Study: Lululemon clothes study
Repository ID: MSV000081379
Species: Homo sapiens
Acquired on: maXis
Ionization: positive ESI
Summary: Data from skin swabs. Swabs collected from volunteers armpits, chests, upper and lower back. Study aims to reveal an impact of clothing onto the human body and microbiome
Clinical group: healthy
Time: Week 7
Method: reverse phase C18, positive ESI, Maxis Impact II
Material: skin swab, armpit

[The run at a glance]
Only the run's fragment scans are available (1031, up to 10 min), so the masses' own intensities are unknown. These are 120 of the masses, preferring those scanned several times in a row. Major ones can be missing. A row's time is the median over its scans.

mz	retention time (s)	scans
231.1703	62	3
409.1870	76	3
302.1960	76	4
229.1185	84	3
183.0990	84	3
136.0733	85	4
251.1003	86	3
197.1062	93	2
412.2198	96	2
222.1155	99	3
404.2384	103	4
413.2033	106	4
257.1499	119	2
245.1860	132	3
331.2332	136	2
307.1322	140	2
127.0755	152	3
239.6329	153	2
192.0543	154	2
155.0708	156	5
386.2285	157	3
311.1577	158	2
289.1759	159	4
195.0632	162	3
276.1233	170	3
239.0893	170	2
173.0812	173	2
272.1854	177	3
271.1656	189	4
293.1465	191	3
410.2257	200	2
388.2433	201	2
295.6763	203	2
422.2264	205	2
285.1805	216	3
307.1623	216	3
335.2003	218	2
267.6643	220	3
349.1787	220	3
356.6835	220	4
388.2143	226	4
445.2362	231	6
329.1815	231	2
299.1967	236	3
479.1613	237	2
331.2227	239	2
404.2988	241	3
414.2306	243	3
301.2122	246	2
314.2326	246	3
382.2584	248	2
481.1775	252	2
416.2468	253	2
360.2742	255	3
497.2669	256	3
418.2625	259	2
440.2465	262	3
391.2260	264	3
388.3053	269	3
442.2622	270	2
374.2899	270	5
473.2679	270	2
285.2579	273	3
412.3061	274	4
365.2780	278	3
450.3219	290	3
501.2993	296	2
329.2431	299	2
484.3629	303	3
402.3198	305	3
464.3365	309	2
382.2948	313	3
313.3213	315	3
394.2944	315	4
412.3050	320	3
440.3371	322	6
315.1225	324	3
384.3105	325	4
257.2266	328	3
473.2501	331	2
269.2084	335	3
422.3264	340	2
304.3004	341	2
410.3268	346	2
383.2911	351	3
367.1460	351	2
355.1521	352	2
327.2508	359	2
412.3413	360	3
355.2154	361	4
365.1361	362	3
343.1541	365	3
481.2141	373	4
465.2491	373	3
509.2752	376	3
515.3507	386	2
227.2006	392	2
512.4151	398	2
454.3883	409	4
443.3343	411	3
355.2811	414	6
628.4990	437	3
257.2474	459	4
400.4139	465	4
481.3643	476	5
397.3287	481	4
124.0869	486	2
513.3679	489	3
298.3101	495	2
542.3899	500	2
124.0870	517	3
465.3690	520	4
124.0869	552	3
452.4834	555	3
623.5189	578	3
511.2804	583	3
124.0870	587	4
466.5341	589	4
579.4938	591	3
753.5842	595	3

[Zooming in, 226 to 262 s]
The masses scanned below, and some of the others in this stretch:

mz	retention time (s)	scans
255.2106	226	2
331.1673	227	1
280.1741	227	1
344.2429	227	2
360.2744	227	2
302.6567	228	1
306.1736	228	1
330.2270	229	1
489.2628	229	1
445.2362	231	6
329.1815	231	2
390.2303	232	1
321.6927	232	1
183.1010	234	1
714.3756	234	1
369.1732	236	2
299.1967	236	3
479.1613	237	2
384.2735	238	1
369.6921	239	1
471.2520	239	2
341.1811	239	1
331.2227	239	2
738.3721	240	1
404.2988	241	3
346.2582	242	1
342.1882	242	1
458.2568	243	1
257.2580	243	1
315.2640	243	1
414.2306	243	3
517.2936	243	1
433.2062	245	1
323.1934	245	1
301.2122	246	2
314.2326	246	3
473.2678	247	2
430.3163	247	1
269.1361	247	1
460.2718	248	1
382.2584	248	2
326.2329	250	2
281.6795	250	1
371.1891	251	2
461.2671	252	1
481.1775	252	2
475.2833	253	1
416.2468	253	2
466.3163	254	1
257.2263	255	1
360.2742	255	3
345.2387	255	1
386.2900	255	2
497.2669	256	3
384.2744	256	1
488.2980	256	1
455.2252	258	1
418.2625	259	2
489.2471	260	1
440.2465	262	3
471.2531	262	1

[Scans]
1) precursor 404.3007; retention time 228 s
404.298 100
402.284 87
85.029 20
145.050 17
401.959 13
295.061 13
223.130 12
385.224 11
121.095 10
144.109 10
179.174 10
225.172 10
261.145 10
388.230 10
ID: Low-mass fragments fit 85.029 C4H5O2+. Ranked ion formulas (unconfirmed): C21H42NO6+, score 0.27. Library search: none.

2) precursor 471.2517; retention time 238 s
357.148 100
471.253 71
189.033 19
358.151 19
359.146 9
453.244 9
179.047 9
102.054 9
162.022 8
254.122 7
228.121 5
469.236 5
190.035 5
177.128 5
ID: Low-mass fragments fit 102.054 C4H8NO2+. Ranked ion formulas (unconfirmed): C19H39N2O11+, score 0.12. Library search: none.

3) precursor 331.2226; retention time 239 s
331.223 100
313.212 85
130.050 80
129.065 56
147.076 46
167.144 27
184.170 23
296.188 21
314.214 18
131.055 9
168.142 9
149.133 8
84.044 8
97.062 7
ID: Ion C16H31N2O5+, likely [M+H]+ of C16H30N2O5; structure open. Estimated probability 0.96.
Peak assignments: 331.223 precursor | 313.212 C16H29N2O4+ (H2O lost) | 296.188 C16H26NO4+ (H2O + NH3 lost) | 184.170 C11H22NO+ | 167.144 C11H19O+ | 149.133 C11H17+ | 147.076 C5H11N2O3+ | 130.050 C5H8NO3+ | 129.065 C5H9N2O2+ | 84.044 C4H6NO+

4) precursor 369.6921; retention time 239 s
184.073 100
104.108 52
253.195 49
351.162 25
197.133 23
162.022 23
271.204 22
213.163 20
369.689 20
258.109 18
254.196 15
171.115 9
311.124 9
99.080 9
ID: Low-mass fragments fit 104.108 C5H14NO+. Possible markers: 104.108 (choline). No formula scored well. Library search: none.

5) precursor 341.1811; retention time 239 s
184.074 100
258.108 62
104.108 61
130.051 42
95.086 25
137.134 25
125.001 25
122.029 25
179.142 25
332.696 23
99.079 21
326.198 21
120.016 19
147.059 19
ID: Low-mass fragments fit 137.134 C10H17+, 104.108 C5H14NO+, 95.086 C7H11+. Possible markers: 104.108 (choline). No formula scored well. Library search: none.

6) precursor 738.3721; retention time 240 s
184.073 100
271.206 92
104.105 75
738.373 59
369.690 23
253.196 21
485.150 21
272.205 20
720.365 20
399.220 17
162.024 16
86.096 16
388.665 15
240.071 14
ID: Neutral losses: H2O to 720.365. Low-mass fragments fit 104.105 C5H14NO+, 86.096 C5H12N+. Possible markers: 104.105 (choline). Ranked ion formulas (unconfirmed): C34H60NO14S+, score 0.11. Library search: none.

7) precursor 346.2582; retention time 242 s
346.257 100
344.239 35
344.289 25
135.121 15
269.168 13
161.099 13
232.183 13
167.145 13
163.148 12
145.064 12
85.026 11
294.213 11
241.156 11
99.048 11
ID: Low-mass fragments fit 167.145 C11H19O+. No formula scored well. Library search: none.

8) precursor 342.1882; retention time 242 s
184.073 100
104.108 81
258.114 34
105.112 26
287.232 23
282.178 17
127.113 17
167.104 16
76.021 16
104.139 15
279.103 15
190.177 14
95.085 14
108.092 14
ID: Low-mass fragments fit 104.108 C5H14NO+. Possible markers: 104.108 (choline). No formula scored well. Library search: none.

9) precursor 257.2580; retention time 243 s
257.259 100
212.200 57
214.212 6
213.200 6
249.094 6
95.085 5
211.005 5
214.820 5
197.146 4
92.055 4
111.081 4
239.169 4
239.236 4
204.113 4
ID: Ion formula probably C15H33N2O+. A better scan would help confirm this. Estimated probability 0.82.
Peak assignments: 257.259 precursor | 212.200 C13H26NO+ (C2H7N lost) | 111.081 C7H11O+ | 95.085 C7H11+

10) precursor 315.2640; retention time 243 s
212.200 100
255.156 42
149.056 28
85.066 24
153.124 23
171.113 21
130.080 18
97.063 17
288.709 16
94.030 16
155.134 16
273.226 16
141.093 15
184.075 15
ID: The ion is C17H35N2O3+. A better scan would help confirm this.

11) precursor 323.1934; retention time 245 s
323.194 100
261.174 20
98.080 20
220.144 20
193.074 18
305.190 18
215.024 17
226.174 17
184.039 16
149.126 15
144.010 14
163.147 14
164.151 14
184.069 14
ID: Ion formula probably C15H28N2NaO4+. This ion alone may not settle the call.

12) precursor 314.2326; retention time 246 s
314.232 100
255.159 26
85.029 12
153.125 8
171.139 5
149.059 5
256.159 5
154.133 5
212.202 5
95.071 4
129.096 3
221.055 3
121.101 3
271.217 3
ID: Lipid: CAR 10:1 (C17H31NO4, [M+H]+).
Peak assignments: 314.232 precursor | 255.159 C14H23O4+ (C3H9N lost) | 212.202 C13H26NO+ | 171.139 C10H19O2+ | 149.059 C9H9O2+ | 121.101 C9H13+ | 85.029 C4H5O2+

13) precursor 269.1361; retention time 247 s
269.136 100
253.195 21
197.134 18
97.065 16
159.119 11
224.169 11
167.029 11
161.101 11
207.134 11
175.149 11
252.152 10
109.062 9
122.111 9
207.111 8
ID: No formula scored well. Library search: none.

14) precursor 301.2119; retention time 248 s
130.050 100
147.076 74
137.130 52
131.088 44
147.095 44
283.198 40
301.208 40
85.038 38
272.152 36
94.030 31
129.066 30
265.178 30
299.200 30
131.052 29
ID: Ion formula probably C15H29N2O4+.

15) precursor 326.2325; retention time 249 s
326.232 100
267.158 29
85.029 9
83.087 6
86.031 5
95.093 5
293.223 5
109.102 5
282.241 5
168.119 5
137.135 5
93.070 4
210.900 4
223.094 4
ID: Ion formula probably C18H32NO4+. Estimated probability 0.59.
Peak assignments: 326.232 precursor | 282.241 C17H32NO2+ (CO2 lost) | 267.158 C15H23O4+ (C3H9N lost) | 109.102 C8H13+ | 93.070 C7H9+ | 85.029 C4H5O2+ | 83.087 C6H11+

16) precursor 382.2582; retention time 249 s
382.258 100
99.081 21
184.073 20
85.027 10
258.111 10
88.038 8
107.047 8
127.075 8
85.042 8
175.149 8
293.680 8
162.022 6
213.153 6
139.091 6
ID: Low-mass fragments fit 88.038 C3H6NO2+. No formula scored well. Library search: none.

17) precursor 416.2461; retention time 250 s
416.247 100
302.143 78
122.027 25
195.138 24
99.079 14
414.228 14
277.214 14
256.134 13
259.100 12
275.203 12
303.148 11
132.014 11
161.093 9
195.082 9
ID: Ion C21H38NO5S+, likely [M+H]+ of C21H37NO5S; structure open. A better scan would help confirm this. Estimated probability 0.89.
Peak assignments: 416.247 precursor | 302.143 C14H24NO4S+ | 277.214 C18H29O2+ | 259.100 C12H19O4S+ | 256.134 C13H22NO2S+ | 195.138 C12H19O2+ | 122.027 C3H8NO2S+ | 99.079 C6H11O+

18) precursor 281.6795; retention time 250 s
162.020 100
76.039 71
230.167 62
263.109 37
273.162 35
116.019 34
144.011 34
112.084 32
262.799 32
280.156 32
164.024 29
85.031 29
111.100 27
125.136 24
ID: Low-mass fragments fit 76.039 C2H6NO2+. No formula scored well. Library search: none.

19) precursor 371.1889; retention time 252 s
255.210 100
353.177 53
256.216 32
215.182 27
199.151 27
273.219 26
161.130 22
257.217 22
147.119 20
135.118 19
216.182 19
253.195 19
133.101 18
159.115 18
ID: The ion is C19H31O5S+.

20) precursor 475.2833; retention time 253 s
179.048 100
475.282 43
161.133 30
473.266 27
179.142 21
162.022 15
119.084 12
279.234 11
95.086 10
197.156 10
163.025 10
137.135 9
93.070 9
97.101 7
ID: Ion C23H43N2O6S+, likely [M+H]+ of C23H42N2O6S; structure open. Estimated probability 0.77. Class: Carboxylic acids and derivatives.
Peak assignments: 475.282 precursor | 279.234 C18H31O2+ | 179.142 C12H19O+ | 163.025 C5H7O6+ | 162.022 C5H8NO3S+ | 161.133 C12H17+ | 97.101 C7H13+ | 95.086 C7H11+ | 93.070 C7H9+

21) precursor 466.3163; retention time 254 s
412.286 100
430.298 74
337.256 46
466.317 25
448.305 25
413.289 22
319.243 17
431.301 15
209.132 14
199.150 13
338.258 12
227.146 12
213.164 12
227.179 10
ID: Putatively glycocholic acid (C26H43NO6, [M+H]+): C1(O)CC2CC(O)CCC2(C)C2CC(O)C3(C)C(C(C)CCC(=O)NCC(=O)O)CCC3C12.
Peak assignments: 466.317 precursor | 448.305 C26H42NO5+ (H2O lost) | 430.298 C26H40NO4+ (2 H2O lost) | 412.286 C26H38NO3+ (3 H2O lost) | 319.243 C24H31+ | 227.179 C17H23+ | 227.146 C16H19O+ | 213.164 C16H21+ | 209.132 C16H17+ | 199.150 C15H19+

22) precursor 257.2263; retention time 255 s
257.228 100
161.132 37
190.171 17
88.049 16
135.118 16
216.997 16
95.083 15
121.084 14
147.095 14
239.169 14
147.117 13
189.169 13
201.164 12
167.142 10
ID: Ion formula probably C19H29+. A better scan would help confirm this.

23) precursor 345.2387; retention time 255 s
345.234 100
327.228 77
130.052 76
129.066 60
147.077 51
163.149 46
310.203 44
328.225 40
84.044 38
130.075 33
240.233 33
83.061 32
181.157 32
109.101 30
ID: Ion C17H33N2O5+, likely [M+H]+ of C17H32N2O5; structure open. Estimated probability 0.79. Class: Carboxylic acids and derivatives.
Peak assignments: 327.228 C17H31N2O4+ (H2O lost) | 310.203 C17H28NO4+ (H2O + NH3 lost) | 240.233 C15H30NO+ | 181.157 C12H21O+ | 163.149 C12H19+ | 147.077 C5H11N2O3+ | 130.052 C5H8NO3+ | 129.066 C5H9N2O2+ | 109.101 C8H13+ | 84.044 C4H6NO+ | 83.061 C4H7N2+

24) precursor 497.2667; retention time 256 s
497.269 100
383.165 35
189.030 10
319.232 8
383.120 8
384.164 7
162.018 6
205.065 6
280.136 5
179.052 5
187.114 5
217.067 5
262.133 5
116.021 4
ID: Appears at about the same time as scan 20, and together they fit one molecule, C23H42N2O6S, as [M+H]+ there and [M+Na]+ here. From this scan alone: Tentatively LTD4, CCCCCC=CCC=CC=CC=CC(SCC(N)C(=O)NCC(=O)O)C(O)CCCC(=O)O or a related isomer (C25H40N2O6S, [M+H]+). A better scan would help confirm this. Estimated probability 0.50.
Peak assignments: 497.269 precursor | 384.164 C22H26NO3S+ | 319.232 C17H35O3S+ | 280.136 C15H22NO2S+ | 189.030 C9H5N2O3+ | 179.052 C10H11OS+

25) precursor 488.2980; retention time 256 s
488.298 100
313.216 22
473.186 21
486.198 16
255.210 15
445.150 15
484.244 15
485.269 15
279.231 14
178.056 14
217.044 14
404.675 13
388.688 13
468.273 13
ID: Elutes with scan 21, and together they fit one molecule, C26H43NO6, as [M+H]+ there and [M+Na]+ here. So this ion is probably C26H43NNaO6+.

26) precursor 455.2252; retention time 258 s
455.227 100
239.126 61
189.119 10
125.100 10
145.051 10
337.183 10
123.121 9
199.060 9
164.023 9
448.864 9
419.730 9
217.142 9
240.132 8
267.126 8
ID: Ion formula probably C21H36NaO9+.
Peak assignments: 455.227 precursor | 337.183 C15H29O8+ | 267.126 C14H19O5+ | 217.142 C11H21O4+ | 199.060 C9H11O5+ | 145.051 C6H9O4+

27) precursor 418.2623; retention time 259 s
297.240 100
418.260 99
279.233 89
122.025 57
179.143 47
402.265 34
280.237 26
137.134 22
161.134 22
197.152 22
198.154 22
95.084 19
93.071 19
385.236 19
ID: Ion C21H40NO5S+, likely [M+H]+ of C21H39NO5S; structure open. A better scan would help confirm this. Estimated probability 0.92.
Peak assignments: 418.260 precursor | 297.240 C18H33O3+ | 279.233 C18H31O2+ | 197.152 C12H21O2+ | 179.143 C12H19O+ | 161.134 C12H17+ | 137.134 C10H17+ | 95.084 C7H11+ | 93.071 C7H9+

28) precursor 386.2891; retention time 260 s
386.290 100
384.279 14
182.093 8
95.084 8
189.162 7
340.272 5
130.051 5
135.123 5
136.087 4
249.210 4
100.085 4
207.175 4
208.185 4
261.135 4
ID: Low-mass fragments fit 100.085 C4H10N3+. No formula scored well. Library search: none.

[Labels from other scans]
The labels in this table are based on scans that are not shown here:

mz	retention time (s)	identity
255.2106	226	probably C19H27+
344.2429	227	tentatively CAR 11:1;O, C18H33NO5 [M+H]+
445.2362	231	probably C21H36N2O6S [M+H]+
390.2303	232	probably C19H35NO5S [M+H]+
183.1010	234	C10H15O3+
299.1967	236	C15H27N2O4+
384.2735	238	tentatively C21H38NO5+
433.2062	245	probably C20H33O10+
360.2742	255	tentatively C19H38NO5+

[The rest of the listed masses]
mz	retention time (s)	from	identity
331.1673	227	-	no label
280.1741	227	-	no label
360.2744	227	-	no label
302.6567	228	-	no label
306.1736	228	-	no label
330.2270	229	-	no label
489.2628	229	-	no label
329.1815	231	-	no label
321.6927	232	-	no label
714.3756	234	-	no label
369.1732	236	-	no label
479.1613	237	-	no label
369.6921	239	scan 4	no label
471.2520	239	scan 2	no label
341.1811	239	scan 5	no label
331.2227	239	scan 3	probably C16H30N2O5 [M+H]+
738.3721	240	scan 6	no label
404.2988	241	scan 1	no label
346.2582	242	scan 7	no label
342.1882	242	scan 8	no label
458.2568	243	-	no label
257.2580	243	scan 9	tentatively C15H33N2O+
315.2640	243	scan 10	probably C17H35N2O3+
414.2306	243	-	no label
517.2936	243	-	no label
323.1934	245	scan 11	tentatively C15H28N2NaO4+
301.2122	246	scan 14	tentatively C15H29N2O4+
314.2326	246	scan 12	CAR 10:1, C17H31NO4 [M+H]+
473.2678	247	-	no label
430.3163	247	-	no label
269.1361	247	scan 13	no label
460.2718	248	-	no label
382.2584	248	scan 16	no label
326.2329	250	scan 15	tentatively C18H32NO4+
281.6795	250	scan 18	no label
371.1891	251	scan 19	probably C19H31O5S+
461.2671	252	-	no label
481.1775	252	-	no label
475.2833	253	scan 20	probably C23H42N2O6S [M+H]+
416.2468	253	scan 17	probably C21H37NO5S [M+H]+
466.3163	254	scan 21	putatively glycocholic acid, C26H43NO6 [M+H]+
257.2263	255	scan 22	tentatively C19H29+
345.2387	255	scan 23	probably C17H32N2O5 [M+H]+
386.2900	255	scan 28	no label
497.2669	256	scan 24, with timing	tentatively LTD4 or an isomer, C25H40N2O6S [M+H]+, though it may just be [M+Na]+ of the molecule that gives 475.2833 (C23H42N2O6S)
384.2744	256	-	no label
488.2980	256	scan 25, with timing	probably [M+Na]+ of the molecule that gives 466.3163 (putatively glycocholic acid)
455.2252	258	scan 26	tentatively C21H36NaO9+
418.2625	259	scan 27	probably C21H39NO5S [M+H]+
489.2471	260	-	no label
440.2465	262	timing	probably [M+Na]+ of the molecule that gives 418.2625 (C21H39NO5S)
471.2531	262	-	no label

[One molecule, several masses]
- At 254 s, 2 masses probably come from one molecule, putatively glycocholic acid (C26H43NO6): 466.3163 [M+H]+ and 488.2980 [M+Na]+.
- At 259 s, 2 masses probably come from one molecule, C21H39NO5S: 418.2625 [M+H]+ and 440.2465 [M+Na]+.